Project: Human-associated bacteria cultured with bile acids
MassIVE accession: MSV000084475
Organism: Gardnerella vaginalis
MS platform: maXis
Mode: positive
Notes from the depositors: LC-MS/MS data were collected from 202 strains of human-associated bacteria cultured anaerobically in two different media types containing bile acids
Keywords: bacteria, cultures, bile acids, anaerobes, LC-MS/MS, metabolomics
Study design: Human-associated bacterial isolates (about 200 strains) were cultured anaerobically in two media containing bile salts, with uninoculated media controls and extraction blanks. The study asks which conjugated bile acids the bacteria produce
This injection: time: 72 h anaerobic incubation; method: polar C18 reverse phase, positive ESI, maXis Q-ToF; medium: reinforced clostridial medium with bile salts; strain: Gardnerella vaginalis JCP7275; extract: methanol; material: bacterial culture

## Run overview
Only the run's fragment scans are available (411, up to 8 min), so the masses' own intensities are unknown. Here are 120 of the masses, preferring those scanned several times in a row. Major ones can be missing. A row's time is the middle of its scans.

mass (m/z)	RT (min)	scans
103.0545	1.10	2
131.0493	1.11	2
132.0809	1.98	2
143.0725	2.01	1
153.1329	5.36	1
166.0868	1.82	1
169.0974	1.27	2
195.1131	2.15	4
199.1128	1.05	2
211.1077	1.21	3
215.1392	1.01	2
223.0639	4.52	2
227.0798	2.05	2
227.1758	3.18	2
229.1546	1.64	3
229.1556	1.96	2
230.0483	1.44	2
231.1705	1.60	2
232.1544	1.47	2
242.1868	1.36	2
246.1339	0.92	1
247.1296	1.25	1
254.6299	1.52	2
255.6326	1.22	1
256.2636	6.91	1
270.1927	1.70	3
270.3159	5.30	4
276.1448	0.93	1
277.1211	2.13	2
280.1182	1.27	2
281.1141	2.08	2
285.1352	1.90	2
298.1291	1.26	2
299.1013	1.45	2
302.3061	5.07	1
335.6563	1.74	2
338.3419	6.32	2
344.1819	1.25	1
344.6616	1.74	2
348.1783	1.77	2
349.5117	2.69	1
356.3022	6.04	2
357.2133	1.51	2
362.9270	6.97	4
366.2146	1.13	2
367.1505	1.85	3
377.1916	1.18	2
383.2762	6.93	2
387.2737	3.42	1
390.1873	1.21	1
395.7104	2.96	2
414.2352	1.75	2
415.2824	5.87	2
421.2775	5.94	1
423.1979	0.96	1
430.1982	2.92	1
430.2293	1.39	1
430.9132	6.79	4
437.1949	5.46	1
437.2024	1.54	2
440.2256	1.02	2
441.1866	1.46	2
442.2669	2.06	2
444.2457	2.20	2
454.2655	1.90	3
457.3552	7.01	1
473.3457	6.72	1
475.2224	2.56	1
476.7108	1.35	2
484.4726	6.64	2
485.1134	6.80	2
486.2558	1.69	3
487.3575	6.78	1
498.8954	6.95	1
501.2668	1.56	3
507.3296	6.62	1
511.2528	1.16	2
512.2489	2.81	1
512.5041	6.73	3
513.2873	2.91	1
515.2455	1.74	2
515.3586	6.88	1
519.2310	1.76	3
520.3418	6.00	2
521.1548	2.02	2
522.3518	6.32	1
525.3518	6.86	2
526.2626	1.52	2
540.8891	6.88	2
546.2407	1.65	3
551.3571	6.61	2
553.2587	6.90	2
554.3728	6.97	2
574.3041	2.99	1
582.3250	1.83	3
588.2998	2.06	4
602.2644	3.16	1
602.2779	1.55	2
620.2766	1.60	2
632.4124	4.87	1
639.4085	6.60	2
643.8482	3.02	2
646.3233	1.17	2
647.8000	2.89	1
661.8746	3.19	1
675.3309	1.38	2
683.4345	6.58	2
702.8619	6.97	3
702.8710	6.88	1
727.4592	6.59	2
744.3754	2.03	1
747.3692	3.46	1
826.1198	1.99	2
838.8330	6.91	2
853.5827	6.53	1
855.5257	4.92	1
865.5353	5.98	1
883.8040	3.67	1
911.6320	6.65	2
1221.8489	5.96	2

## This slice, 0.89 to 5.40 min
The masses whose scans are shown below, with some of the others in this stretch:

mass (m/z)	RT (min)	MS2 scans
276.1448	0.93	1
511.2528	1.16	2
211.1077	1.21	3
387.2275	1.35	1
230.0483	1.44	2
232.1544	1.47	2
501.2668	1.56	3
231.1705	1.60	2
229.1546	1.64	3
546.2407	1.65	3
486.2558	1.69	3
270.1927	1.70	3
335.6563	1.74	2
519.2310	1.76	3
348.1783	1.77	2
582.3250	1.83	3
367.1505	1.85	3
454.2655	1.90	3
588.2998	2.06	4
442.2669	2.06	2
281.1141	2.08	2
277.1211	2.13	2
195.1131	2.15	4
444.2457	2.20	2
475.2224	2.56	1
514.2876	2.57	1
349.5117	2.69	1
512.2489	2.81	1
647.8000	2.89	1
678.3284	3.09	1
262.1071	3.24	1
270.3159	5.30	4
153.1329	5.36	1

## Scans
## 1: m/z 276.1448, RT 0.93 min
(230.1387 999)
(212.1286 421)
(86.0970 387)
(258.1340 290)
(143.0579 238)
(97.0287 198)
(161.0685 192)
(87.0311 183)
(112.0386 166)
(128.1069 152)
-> The ion is C12H22NO6+. Likely class: Carboxylic acids and derivatives.
Chance of each structure for C12H23NO7 [M+H-H2O]+:
  CC(C)CC(NC(C=O)C(O)C(O)C(O)CO)C(=O)O, p=0.48
  CC(C)CC(NCC(=O)C(O)C(O)C(O)CO)C(=O)O, p=0.06
  not listed, p=0.46
Fragment ions:
  258.1340: C12H20NO5+ (H2O lost)
  230.1387: C11H20NO4+ (CH2O2 lost)
  212.1286: C11H18NO3+ (CH2O2 + H2O lost)
  128.1069: C7H14NO+ (C5H8O5 lost)
  112.0386: C5H6NO2+ (C7H16O4 lost)
  97.0287: C5H5O2+ (C7H17NO4 lost)
  86.0970: C5H12N+ (C7H10O6 lost)

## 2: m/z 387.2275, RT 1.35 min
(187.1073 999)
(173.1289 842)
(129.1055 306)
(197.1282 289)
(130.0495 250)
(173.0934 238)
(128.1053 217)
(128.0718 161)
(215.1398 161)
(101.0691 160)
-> Small ions: 130.0495 C5H8NO3+.

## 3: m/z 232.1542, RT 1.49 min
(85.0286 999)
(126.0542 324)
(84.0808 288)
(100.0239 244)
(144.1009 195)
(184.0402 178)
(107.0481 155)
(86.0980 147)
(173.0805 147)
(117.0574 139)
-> [M+H]+ of CAR 4:0, C11H21NO4 (rule-based lipid annotation).
Fragment ions:
  173.0805: C8H13O4+ (C3H9N lost)
  144.1009: C7H14NO2+ (C4H8O2 lost)
  126.0542: C6H8NO2+
  117.0574: C8H7N+•
  85.0286: C4H5O2+ (C7H17NO2 lost)
  84.0808: C5H10N+ (C6H12O4 lost)

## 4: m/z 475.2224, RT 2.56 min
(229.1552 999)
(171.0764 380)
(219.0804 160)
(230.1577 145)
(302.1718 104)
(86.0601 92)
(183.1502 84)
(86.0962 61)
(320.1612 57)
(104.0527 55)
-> Ion C20H35N4O7S+, likely [M+H]+ of C20H34N4O7S; structure open.
Chance of each structure for C20H34N4O7S [M+H]+:
  CCC(C)C(NC(=O)C1CCCN1C(=O)C(CCSC)NC(=O)C(N)CC(=O)O)C(=O)O (in silico), p=0.12
  CSCCC(NC(=O)C(N)CC(=O)O)C(=O)N1CCCC1C(=O)NC(CC(C)C)C(=O)O (in silico), p=0.04
  not listed, p=0.84
Fragment ions:
  320.1612: C16H22N3O4+
  302.1718: C13H24N3O5+ (C7H11NO2S lost)
  229.1552: C11H21N2O3+
  183.1502: C10H19N2O+
  171.0764: C7H11N2O3+
  104.0527: C4H10NS+
  86.0962: C5H12N+
  86.0601: C4H8NO+

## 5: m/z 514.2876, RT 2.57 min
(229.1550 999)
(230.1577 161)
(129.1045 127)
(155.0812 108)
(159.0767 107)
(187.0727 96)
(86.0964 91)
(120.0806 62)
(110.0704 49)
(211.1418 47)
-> The ion is C23H40N5O8+.
Fragment ions:
  229.1550: C11H21N2O3+
  159.0767: C6H11N2O3+
  155.0812: C7H11N2O2+
  120.0806: C8H10N+
  110.0704: C5H8N3+
  86.0964: C5H12N+

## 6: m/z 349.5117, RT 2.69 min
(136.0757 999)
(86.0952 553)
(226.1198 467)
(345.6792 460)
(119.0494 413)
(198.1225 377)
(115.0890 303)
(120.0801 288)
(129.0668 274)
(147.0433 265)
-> Small ions: 120.0801 C8H10N+.

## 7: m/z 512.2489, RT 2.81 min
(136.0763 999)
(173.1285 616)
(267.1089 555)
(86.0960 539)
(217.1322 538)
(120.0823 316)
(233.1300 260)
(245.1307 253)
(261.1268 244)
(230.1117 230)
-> Small ions: 136.0763 C8H10NO+, 86.0960 C5H12N+.

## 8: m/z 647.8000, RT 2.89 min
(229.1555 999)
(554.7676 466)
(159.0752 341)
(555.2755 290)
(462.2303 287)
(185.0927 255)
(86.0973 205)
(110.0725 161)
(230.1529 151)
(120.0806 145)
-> Small ions: 120.0806 C8H10N+, 86.0973 C5H12N+.

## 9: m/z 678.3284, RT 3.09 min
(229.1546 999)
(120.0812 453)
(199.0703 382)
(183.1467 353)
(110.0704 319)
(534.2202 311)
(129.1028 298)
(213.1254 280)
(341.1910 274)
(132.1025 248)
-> Small ions: 132.1025 C6H14NO2+, 129.1028 C6H13N2O+, 120.0812 C8H10N+, 110.0704 C5H8N3+.

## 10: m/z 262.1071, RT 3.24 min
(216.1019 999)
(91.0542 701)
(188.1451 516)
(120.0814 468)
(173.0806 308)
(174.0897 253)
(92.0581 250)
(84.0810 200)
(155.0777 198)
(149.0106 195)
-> The ion is C14H16NO4+.
Chance of each structure for C14H15NO4 [M+H]+:
  Ethyl 1-benzyl-3-hydroxy- 2-oxo[5H]pyrrole-4-carboxylate, CCOC(=O)C1=C(O)C(=O)N(Cc2ccccc2)C1, p=0.25
  not listed, p=0.75
Fragment ions:
  216.1019: C13H14NO2+ (CH2O2 lost)
  173.0806: C8H13O4+ (C6H3N lost)
  120.0814: C8H10N+ (C6H6O4 lost)
  91.0542: C7H7+ (C7H9NO4 lost)
  84.0810: C5H10N+ (C9H6O4 lost)

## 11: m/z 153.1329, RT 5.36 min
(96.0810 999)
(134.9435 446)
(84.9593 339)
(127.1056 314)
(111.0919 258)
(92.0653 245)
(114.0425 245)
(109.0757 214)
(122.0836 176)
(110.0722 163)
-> Unknown.

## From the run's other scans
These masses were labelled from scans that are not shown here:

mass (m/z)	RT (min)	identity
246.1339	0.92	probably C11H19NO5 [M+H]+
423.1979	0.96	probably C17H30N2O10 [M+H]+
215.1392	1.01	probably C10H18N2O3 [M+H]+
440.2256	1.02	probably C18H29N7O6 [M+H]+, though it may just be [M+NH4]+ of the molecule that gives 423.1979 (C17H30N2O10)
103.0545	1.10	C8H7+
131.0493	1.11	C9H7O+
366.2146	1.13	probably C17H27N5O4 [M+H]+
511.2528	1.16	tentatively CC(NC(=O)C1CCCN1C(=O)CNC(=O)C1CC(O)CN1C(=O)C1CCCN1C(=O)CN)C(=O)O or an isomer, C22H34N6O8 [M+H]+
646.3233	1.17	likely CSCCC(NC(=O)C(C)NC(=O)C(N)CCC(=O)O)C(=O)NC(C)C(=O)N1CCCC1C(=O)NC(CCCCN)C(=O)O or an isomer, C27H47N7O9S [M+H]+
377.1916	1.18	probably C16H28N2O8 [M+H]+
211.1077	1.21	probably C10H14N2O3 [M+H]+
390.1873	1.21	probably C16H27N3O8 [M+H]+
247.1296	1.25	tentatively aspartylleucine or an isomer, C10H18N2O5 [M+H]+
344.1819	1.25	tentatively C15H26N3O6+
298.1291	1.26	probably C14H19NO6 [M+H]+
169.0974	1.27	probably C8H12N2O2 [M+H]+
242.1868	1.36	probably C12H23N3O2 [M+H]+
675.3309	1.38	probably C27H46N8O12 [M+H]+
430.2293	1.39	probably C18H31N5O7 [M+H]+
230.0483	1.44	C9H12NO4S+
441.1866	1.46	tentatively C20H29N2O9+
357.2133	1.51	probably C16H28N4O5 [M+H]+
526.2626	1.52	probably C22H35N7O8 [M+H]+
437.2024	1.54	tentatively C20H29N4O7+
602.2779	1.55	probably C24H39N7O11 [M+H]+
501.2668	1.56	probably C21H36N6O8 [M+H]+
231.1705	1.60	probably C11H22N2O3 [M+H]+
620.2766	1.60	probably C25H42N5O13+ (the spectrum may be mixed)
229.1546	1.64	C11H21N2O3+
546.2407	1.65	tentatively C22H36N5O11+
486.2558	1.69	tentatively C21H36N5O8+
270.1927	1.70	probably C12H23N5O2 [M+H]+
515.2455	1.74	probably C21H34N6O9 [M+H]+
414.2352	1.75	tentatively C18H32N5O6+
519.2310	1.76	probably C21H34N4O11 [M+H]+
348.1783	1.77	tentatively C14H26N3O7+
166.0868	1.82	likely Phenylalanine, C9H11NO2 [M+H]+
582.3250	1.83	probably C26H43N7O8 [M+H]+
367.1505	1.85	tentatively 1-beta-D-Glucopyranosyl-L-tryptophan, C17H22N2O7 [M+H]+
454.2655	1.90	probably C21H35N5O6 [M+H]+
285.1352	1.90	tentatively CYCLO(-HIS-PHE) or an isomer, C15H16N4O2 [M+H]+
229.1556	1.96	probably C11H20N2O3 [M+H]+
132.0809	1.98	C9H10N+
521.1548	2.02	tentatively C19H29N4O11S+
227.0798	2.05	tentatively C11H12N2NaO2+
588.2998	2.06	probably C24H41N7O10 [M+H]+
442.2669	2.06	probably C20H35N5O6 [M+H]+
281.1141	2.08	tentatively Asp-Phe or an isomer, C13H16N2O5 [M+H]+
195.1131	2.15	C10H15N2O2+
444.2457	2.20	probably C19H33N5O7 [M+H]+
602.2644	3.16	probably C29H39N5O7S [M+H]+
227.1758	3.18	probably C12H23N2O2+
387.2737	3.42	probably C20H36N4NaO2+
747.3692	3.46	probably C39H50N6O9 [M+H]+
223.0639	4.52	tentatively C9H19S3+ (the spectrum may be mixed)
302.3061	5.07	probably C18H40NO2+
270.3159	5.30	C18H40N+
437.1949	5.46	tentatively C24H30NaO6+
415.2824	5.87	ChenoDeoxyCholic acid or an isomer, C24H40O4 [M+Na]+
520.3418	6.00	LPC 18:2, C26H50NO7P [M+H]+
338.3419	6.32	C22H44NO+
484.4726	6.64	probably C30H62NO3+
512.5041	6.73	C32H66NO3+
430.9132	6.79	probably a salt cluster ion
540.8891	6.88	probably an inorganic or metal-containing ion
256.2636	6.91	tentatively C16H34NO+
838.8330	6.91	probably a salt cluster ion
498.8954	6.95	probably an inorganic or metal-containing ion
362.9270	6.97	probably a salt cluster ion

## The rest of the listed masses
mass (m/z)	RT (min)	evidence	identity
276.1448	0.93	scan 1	C12H22NO6+
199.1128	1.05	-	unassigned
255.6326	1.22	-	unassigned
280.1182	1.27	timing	probably [M+H-H2O]+ of the molecule that gives 298.1291 (C14H19NO6)
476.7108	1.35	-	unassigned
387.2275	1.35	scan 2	unassigned
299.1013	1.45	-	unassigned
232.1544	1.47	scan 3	CAR 4:0, C11H21NO4 [M+H]+
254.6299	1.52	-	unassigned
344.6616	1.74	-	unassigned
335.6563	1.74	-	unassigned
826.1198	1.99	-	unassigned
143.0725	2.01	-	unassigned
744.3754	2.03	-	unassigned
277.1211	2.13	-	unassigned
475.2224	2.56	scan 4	probably C20H34N4O7S [M+H]+
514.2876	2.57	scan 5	C23H40N5O8+
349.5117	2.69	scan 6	unassigned
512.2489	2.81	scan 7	unassigned
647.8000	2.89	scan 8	unassigned
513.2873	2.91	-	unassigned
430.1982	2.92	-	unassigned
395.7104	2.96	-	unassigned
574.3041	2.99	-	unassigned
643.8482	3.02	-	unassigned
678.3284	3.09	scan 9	unassigned
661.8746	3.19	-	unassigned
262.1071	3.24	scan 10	C14H16NO4+
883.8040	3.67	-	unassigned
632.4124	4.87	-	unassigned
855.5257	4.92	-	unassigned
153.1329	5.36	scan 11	unassigned
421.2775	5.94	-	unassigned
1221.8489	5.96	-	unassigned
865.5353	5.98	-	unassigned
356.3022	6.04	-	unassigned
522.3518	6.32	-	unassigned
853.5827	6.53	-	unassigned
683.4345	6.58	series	likely a PEG-type polymer or detergent, in a series with steps of C2H4O
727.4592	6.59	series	likely a PEG-type polymer or detergent, in a series with steps of C2H4O
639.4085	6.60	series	likely a PEG-type polymer or detergent, in a series with steps of C2H4O
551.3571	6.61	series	likely a PEG-type polymer or detergent, in a series with steps of C2H4O
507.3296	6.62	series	likely a PEG-type polymer or detergent, in a series with steps of C2H4O
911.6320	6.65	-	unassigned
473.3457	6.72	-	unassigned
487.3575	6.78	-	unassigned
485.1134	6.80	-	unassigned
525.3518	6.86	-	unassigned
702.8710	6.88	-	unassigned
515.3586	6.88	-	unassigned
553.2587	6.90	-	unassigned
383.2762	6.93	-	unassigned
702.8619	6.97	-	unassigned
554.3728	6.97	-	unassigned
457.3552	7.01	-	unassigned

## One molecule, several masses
- At 1.26 min, 2 masses probably come from one molecule, C14H19NO6: 298.1291 [M+H]+ and 280.1182 [M+H-H2O]+.